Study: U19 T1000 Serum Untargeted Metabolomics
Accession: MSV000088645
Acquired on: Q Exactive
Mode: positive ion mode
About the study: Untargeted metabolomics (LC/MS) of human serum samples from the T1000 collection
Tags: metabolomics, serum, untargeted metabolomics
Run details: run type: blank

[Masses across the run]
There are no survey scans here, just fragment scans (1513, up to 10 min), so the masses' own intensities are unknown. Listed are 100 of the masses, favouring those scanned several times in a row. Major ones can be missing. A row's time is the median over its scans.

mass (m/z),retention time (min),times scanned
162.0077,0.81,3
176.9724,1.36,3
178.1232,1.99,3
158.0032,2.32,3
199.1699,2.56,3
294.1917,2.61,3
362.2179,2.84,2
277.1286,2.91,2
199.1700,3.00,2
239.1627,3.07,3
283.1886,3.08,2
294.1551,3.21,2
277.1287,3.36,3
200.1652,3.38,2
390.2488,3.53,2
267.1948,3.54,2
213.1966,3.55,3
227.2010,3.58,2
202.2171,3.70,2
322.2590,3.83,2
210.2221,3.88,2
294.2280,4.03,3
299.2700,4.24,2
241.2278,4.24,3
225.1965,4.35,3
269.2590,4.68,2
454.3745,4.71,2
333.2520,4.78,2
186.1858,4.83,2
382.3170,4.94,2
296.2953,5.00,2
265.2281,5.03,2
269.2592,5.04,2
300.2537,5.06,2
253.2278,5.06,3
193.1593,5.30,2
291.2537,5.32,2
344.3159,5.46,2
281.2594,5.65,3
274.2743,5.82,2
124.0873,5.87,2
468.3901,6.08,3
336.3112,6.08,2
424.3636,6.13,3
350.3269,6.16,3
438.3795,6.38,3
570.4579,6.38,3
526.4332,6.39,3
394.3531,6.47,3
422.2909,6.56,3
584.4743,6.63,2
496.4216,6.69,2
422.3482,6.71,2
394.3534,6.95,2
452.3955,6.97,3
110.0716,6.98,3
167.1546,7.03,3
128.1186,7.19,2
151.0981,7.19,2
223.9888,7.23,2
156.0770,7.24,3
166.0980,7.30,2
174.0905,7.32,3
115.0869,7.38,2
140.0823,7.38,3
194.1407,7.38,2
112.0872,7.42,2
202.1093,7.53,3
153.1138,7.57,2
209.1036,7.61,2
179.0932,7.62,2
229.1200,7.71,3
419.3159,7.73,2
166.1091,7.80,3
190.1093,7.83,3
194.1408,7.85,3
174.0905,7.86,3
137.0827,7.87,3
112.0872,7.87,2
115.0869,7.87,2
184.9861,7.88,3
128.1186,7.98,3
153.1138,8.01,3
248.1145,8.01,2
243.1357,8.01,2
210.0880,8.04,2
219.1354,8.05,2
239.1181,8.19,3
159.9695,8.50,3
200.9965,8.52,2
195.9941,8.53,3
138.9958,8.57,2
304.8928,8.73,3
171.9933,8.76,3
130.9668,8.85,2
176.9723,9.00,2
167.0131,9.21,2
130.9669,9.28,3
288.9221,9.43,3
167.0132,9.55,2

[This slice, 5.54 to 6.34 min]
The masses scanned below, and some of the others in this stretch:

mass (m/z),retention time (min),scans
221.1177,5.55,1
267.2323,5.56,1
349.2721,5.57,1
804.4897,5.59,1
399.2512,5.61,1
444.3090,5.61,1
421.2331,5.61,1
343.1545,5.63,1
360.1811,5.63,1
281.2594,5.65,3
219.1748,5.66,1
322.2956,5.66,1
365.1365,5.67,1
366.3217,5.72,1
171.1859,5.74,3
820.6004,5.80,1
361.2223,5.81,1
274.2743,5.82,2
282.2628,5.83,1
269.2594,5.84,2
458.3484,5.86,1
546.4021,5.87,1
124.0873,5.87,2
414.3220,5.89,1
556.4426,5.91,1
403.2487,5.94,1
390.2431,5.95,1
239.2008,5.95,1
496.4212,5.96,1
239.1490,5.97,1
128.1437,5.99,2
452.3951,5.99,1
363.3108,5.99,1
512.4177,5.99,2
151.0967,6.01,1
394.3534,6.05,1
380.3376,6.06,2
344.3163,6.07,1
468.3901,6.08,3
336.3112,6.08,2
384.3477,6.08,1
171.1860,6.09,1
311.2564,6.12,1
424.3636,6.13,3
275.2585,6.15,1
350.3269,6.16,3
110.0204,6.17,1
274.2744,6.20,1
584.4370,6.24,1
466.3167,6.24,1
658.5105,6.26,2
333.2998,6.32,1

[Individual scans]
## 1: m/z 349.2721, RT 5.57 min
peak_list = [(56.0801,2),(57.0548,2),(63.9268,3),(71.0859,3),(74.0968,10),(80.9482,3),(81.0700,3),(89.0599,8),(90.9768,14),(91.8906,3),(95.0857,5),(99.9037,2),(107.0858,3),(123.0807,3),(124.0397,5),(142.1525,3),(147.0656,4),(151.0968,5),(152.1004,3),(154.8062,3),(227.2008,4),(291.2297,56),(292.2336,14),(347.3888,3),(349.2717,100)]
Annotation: Best ion formula, uncertain: C20H38NaO3+. Another ion of the same compound would help confirm this.
Assigned peaks: 71.0859 C5H11+ | 81.0700 C6H9+ | 95.0857 C7H11+ | 107.0858 C8H11+ | 123.0807 C8H11O+ | 227.2008 C14H27O2+ | 291.2297 C17H32NaO2+ | 349.2717 precursor

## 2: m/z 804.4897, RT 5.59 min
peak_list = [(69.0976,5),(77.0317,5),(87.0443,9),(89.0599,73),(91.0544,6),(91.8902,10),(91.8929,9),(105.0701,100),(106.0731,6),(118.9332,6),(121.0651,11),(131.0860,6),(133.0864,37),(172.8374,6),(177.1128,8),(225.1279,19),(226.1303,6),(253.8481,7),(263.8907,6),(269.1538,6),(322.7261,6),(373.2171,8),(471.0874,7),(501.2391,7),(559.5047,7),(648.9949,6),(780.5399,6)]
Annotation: Best ion formula, uncertain: C44H70NO12+.
Assigned peaks: 87.0443 C4H7O2+ | 91.0544 C7H7+ | 105.0701 C8H9+ | 121.0651 C8H9O+ | 131.0860 C10H11+ | 225.1279 C16H17O+ | 269.1538 C18H21O2+ | 373.2171 C26H29O2+

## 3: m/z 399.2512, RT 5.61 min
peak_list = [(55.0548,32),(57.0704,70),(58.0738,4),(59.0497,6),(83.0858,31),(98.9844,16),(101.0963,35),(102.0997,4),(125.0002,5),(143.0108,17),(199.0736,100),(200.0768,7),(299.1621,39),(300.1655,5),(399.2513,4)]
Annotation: [M+H]+ of C18H39O7P: Tri(butoxyethyl)phosphate, CCCCOCCOP(=O)(OCCOCCCC)OCCOCCCC. Class: Organic phosphoric acids and derivatives.
Chance of each structure for C18H39O7P [M+H]+: Tri(butoxyethyl)phosphate, CCCCOCCOP(=O)(OCCOCCCC)OCCOCCCC (97%) | other (3%)
Assigned peaks: 55.0548 C4H7+ | 57.0704 C4H9+ | 59.0497 C3H7O+ | 83.0858 C6H11+ | 98.9844 H4O4P+ | 101.0963 C6H13O+ | 125.0002 C2H6O4P+ | 143.0108 C2H8O5P+ | 199.0736 C6H16O5P+ | 299.1621 C12H28O6P+ | 399.2513 precursor

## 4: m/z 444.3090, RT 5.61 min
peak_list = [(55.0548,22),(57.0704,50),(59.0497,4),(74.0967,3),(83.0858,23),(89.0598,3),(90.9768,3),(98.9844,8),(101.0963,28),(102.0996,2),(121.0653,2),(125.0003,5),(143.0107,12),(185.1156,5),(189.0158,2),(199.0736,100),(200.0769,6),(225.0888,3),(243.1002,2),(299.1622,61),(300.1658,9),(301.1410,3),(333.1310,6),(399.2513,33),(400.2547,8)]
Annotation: Ion C20H47NO7P+, likely [M+NH4]+ of C20H43O7P; structure open. Class: Organic phosphoric acids and derivatives.
Assigned peaks: 55.0548 C4H7+ | 57.0704 C4H9+ | 83.0858 C6H11+ | 98.9844 H4O4P+ | 101.0963 C6H13O+ | 125.0003 C2H6O4P+ | 143.0107 C2H8O5P+ | 199.0736 C6H16O5P+ | 299.1622 C12H28O6P+ | 399.2513 C18H40O7P+

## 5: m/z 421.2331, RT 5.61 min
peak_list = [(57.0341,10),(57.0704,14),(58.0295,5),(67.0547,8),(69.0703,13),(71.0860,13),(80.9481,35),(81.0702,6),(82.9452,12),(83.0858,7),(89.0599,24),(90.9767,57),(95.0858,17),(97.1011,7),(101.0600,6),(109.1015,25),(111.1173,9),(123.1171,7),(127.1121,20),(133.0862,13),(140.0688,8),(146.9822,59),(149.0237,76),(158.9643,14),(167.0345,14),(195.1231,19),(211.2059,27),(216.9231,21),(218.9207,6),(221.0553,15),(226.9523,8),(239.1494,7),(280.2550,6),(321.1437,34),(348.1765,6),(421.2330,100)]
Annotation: Appears at about the same time as scan 3, and together they fit one molecule, C18H39O7P, as [M+H]+ there and [M+Na]+ here. So this ion is probably C18H39NaO7P+.
Chance of each structure for C18H39O7P [M+Na]+: Tri(butoxyethyl)phosphate, CCCCOCCOP(=O)(OCCOCCCC)OCCOCCCC (14%) | other (86%)
Assigned peaks: 57.0341 C3H5O+ | 57.0704 C4H9+ | 67.0547 C5H7+ | 69.0703 C5H9+ | 71.0860 C5H11+ | 81.0702 C6H9+ | 83.0858 C6H11+ | 89.0599 C4H9O2+ | 95.0858 C7H11+ | 97.1011 C7H13+ | 101.0600 C5H9O2+ | 109.1015 C8H13+ | 111.1173 C8H15+ | 123.1171 C9H15+ | 127.1121 C8H15O+ | 133.0862 C6H13O3+ | 146.9822 C2H5NaO4P+ | 211.2059 C14H27O+ | 221.0553 C6H15NaO5P+ | 321.1437 C12H27NaO6P+ | 421.2330 precursor

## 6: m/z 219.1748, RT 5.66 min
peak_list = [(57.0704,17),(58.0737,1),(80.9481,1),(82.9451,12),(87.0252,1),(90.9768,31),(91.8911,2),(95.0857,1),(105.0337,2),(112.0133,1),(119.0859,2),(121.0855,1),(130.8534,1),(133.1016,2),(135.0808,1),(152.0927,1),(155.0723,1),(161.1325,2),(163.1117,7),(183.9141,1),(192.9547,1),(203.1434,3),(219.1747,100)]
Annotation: Best ion formula, uncertain: C15H23O+.

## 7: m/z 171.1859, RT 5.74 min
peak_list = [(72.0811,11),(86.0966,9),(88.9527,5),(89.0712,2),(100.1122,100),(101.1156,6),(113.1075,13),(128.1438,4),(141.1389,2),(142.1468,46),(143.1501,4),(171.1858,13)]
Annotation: Ion C10H23N2+, likely [M+H]+ of C10H22N2; structure open.
Chance of each structure for C10H22N2 [M+H]+: N,N,N',N'-tetraethylethene-1,2-diamine, CCN(C=CN(CC)CC)CC (17%) | other (83%)
Assigned peaks: 72.0811 C4H10N+ | 86.0966 C5H12N+ | 100.1122 C6H14N+ | 113.1075 C6H13N2+ | 171.1858 precursor

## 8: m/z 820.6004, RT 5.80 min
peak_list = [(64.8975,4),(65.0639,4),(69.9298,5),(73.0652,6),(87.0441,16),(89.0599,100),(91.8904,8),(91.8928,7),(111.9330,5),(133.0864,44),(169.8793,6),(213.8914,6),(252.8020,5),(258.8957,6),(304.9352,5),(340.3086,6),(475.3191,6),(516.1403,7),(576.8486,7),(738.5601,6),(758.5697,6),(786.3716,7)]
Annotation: Best ion formula, uncertain: C40H86NO15+.
Assigned peaks: 73.0652 C4H9O+ | 87.0441 C4H7O2+ | 89.0599 C4H9O2+ | 133.0864 C6H13O3+

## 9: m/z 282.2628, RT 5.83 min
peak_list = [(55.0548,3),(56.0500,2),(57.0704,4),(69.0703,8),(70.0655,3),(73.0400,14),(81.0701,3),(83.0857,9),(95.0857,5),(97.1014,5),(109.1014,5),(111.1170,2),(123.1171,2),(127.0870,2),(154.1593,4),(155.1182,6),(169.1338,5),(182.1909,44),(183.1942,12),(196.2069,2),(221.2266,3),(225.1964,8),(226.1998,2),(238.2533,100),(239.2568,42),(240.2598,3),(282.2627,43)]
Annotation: Ion C17H33N2O+, likely [M+H]+ of C17H32N2O; structure open. What was isolated is the M+1 isotope of that ion.

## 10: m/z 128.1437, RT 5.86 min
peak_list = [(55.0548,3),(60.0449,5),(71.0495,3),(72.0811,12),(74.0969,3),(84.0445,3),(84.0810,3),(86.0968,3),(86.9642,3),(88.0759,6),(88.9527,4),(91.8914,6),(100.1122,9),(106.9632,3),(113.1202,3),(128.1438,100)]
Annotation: Ion C8H18N+, likely [M+H]+ of C8H17N; structure open.
Chance of each structure for C8H17N [M+H]+: N-butylbutan-1-imine, CCCC=NCCCC (12%) | 6-methylhept-5-en-1-amine, CC(C)=CCCCCN (11%) | 3-methylhept-3-en-1-amine, CCCC=C(C)CCN (6%) | other (71%)
Assigned peaks: 55.0548 C4H7+ | 72.0811 C4H10N+ | 74.0969 C4H12N+ | 84.0810 C5H10N+ | 86.0968 C5H12N+ | 100.1122 C6H14N+ | 128.1438 precursor

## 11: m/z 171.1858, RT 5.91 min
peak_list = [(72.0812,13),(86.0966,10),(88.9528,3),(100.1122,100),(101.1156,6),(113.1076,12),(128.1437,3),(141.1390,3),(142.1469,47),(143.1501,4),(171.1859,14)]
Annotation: Ion C10H23N2+, likely [M+H]+ of C10H22N2; structure open.
Chance of each structure for C10H22N2 [M+H]+: N,N,N',N'-tetraethylethene-1,2-diamine, CCN(C=CN(CC)CC)CC (17%) | other (83%)
Assigned peaks: 72.0812 C4H10N+ | 86.0966 C5H12N+ | 100.1122 C6H14N+ | 113.1076 C6H13N2+ | 171.1859 precursor

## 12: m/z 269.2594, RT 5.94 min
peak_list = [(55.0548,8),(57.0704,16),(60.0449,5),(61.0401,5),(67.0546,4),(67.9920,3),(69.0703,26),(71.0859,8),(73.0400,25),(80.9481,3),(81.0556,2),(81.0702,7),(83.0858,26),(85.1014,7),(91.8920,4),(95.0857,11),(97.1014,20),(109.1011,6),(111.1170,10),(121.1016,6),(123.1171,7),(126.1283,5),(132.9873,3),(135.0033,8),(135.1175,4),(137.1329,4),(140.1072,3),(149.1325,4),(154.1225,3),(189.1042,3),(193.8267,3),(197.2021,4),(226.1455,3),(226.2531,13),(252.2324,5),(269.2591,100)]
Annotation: Ion C16H33N2O+, likely [M+H]+ of C16H32N2O; structure open.
Assigned peaks: 55.0548 C4H7+ | 57.0704 C4H9+ | 60.0449 C2H6NO+ | 67.0546 C5H7+ | 69.0703 C5H9+ | 71.0859 C5H11+ | 73.0400 C2H5N2O+ | 81.0702 C6H9+ | 83.0858 C6H11+ | 85.1014 C6H13+ | 95.0857 C7H11+ | 97.1014 C7H13+ | 109.1011 C8H13+ | 111.1170 C8H15+ | 121.1016 C9H13+ | 123.1171 C9H15+ | 126.1283 C8H16N+ | 135.1175 C10H15+ | 137.1329 C10H17+ | 140.1072 C8H14NO+ | 154.1225 C9H16NO+ | 197.2021 C12H25N2+ | 226.2531 C15H32N+ | 252.2324 C16H30NO+ | 269.2591 precursor

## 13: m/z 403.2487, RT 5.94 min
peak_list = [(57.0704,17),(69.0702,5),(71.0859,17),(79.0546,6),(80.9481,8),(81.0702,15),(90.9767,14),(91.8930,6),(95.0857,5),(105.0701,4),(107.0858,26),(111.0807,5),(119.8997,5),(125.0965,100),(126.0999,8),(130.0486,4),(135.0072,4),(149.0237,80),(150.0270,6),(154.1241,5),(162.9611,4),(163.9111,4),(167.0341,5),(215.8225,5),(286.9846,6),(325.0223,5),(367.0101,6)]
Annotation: Ion C24H35O5+, likely [M+H]+ of C24H34O5; structure open. Class: Benzene and substituted derivatives.
Assigned peaks: 57.0704 C4H9+ | 69.0702 C5H9+ | 71.0859 C5H11+ | 79.0546 C6H7+ | 81.0702 C6H9+ | 95.0857 C7H11+ | 105.0701 C8H9+ | 107.0858 C8H11+ | 111.0807 C7H11O+ | 125.0965 C8H13O+ | 149.0237 C8H5O3+ | 167.0341 C8H7O4+

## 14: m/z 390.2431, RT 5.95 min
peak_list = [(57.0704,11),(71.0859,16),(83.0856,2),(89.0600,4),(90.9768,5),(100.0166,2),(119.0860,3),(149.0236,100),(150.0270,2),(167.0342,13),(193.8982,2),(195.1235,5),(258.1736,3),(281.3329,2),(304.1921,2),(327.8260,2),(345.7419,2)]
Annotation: Low-mass fragments fit 71.0859 C5H11+, 57.0704 C4H9+. Formula candidates: C18H36N3O4S+ 0.21.

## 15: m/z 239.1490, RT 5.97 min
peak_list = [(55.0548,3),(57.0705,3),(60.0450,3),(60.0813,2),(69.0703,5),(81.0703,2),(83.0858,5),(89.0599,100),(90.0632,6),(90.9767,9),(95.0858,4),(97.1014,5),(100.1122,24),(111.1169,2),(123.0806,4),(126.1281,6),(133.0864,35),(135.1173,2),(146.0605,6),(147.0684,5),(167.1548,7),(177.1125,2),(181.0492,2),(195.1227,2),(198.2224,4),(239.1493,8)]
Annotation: Best ion formula, uncertain: C10H23O6+. Possibly formed in the source.
Assigned peaks: 69.0703 C5H9+ | 83.0858 C6H11+ | 89.0599 C4H9O2+ | 97.1014 C7H13+ | 123.0806 C8H11O+ | 133.0864 C6H13O3+ | 239.1493 precursor

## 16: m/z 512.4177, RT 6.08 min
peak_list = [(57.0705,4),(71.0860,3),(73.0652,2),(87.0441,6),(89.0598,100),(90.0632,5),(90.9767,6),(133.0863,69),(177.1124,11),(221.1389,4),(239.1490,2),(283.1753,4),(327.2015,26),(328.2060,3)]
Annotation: Ion C26H58NO8+, likely [M+NH4]+ of C26H54O8; structure open.
Assigned peaks: 87.0441 C4H7O2+ | 89.0598 C4H9O2+ | 133.0863 C6H13O3+ | 177.1124 C8H17O4+ | 283.1753 C12H27O7+ | 327.2015 C14H31O8+

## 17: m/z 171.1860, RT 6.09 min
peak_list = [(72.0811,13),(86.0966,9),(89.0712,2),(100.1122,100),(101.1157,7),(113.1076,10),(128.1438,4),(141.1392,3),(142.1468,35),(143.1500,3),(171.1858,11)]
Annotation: Ion C10H23N2+, likely [M+H]+ of C10H22N2; structure open.
Chance of each structure for C10H22N2 [M+H]+: N,N,N',N'-tetraethylethene-1,2-diamine, CCN(C=CN(CC)CC)CC (17%) | other (83%)
Assigned peaks: 72.0811 C4H10N+ | 86.0966 C5H12N+ | 100.1122 C6H14N+ | 113.1076 C6H13N2+ | 171.1858 precursor

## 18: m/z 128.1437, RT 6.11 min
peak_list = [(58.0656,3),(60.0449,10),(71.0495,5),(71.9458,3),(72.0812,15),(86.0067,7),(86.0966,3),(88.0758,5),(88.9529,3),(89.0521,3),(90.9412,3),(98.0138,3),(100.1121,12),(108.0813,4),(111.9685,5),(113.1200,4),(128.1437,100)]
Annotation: Ion C8H18N+, likely [M+H]+ of C8H17N; structure open.

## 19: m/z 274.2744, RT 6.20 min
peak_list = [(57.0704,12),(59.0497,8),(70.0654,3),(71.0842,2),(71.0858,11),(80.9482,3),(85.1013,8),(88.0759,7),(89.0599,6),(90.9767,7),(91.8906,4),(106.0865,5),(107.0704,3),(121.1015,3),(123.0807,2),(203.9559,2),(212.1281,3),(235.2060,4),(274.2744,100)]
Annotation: Ion formula C16H36NO2+; adduct and structure open.
Assigned peaks: 57.0704 C4H9+ | 59.0497 C3H7O+ | 70.0654 C4H8N+ | 71.0858 C5H11+ | 85.1013 C6H13+ | 88.0759 C4H10NO+ | 106.0865 C4H12NO2+ | 121.1015 C9H13+ | 274.2744 precursor

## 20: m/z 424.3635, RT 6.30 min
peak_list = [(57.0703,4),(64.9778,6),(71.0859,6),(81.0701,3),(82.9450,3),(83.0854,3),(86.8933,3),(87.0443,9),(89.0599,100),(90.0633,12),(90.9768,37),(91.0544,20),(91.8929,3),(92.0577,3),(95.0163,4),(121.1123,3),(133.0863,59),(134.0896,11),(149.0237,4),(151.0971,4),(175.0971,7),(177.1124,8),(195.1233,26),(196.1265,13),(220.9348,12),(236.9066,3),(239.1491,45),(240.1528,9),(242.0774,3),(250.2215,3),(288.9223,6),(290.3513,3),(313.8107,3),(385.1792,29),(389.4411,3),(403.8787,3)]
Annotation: Likely Laureth-5, CCCCCCCCCCCCOCCOCCOCCOCCOCCO or a close isomer (C22H46O6, [M+NH4]+). Class: Organooxygen compounds.
Chance of each structure for C22H46O6 [M+NH4]+: Laureth-5, CCCCCCCCCCCCOCCOCCOCCOCCOCCO (47%) | CCCCCCCCCCC(C)OCCOCCOCCOCCOCCO (17%) | CCCCCCCCCC(CC)OCCOCCOCCOCCOCCO (9%) | CCCCCCCC(CCCC)OCCOCCOCCOCCOCCO (4%) | other (23%)
Assigned peaks: 71.0859 C5H11+ | 87.0443 C4H7O2+ | 91.0544 C7H7+ | 175.0971 C8H15O4+ | 195.1233 C8H19O5+ | 239.1491 C10H23O6+

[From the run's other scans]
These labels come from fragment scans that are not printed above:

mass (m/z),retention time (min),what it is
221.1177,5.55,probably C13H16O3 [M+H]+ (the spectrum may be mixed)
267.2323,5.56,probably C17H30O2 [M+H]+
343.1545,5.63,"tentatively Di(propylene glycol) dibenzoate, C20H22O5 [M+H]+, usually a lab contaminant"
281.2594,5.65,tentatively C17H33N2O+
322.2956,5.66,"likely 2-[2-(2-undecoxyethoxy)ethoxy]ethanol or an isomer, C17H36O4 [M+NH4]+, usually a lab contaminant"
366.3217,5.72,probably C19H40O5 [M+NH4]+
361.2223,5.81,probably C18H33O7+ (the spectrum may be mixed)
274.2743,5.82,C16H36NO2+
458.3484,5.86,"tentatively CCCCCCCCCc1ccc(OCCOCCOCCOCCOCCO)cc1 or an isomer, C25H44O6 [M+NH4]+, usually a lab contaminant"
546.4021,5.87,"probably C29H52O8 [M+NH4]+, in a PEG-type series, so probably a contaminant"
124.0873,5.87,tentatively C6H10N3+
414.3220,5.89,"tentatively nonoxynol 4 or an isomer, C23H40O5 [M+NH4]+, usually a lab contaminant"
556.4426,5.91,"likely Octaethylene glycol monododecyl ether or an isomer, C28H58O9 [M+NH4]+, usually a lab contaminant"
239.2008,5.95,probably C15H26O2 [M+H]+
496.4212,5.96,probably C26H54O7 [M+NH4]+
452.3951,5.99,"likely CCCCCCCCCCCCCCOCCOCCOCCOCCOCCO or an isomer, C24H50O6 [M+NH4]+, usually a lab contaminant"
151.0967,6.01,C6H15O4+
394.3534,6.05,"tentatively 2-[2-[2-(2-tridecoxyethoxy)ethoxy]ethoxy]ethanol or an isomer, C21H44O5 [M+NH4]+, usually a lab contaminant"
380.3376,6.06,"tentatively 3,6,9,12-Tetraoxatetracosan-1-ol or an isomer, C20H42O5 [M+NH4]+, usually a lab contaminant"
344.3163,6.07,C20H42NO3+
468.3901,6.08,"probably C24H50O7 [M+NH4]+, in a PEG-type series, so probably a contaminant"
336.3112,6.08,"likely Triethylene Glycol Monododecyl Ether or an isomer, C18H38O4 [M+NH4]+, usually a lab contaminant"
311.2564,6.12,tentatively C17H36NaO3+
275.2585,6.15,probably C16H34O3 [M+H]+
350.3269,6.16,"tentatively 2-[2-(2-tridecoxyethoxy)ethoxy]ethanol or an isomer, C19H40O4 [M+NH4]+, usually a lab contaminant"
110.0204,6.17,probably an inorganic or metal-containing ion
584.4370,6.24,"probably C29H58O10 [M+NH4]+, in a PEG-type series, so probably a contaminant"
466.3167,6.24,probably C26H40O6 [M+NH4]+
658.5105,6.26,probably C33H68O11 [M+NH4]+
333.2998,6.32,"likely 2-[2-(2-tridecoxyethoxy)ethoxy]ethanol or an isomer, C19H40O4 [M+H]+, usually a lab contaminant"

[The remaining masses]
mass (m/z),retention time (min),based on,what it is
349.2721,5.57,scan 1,tentatively C20H38NaO3+
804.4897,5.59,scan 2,tentatively C44H70NO12+
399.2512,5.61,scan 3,"Tri(butoxyethyl)phosphate, C18H39O7P [M+H]+, usually a lab contaminant"
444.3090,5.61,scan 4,probably C20H43O7P [M+NH4]+
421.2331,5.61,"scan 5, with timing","probably [M+Na]+ of the molecule that gives 399.2512 (Tri(butoxyethyl)phosphate), usually a lab contaminant"
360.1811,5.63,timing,"probably [M+NH4]+ of the molecule that gives 343.1545 (tentatively Di(propylene glycol) dibenzoate), usually a lab contaminant"
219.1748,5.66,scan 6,tentatively C15H23O+
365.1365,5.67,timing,"probably [M+Na]+ of the molecule that gives 343.1545 (tentatively Di(propylene glycol) dibenzoate), usually a lab contaminant"
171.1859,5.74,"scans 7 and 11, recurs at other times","probably C10H22N2 [M+H]+ (perhaps background, or a peak's tail)"
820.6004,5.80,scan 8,"tentatively C40H86NO15+, in a PEG-type series, so probably a contaminant"
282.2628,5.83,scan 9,perhaps an isotope peak of C17H33N2O+
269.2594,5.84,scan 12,probably C16H32N2O [M+H]+
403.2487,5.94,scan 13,probably C24H34O5 [M+H]+
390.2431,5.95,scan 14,unlabelled
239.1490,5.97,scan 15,tentatively C10H23O6+
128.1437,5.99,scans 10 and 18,probably C8H17N [M+H]+
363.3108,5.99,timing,"probably [M+H]+ of the molecule that gives 380.3376 (tentatively 3,6,9,12-Tetraoxatetracosan-1-ol or an isomer), usually a lab contaminant"
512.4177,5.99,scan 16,"probably C26H54O8 [M+NH4]+, in a PEG-type series, so probably a contaminant"
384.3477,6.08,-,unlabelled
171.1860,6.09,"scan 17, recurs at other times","probably C10H22N2 [M+H]+ (perhaps background, or a peak's tail)"
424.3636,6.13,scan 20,"likely Laureth-5 or an isomer, C22H46O6 [M+NH4]+, usually a lab contaminant"
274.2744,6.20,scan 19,C16H36NO2+

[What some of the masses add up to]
- At 5.61 min, 2 masses probably come from one molecule, Tri(butoxyethyl)phosphate (C18H39O7P), usually a lab contaminant: 399.2512 [M+H]+ and 421.2331 [M+Na]+.
- At 5.63 min, 3 masses probably come from one molecule, tentatively Di(propylene glycol) dibenzoate (C20H22O5), usually a lab contaminant: 343.1545 [M+H]+, 365.1365 [M+Na]+ and 360.1811 [M+NH4]+.
- At 6.06 min, 2 masses probably come from one molecule, tentatively 3,6,9,12-Tetraoxatetracosan-1-ol or an isomer (C20H42O5), usually a lab contaminant: 380.3376 [M+NH4]+ and 363.3108 [M+H]+.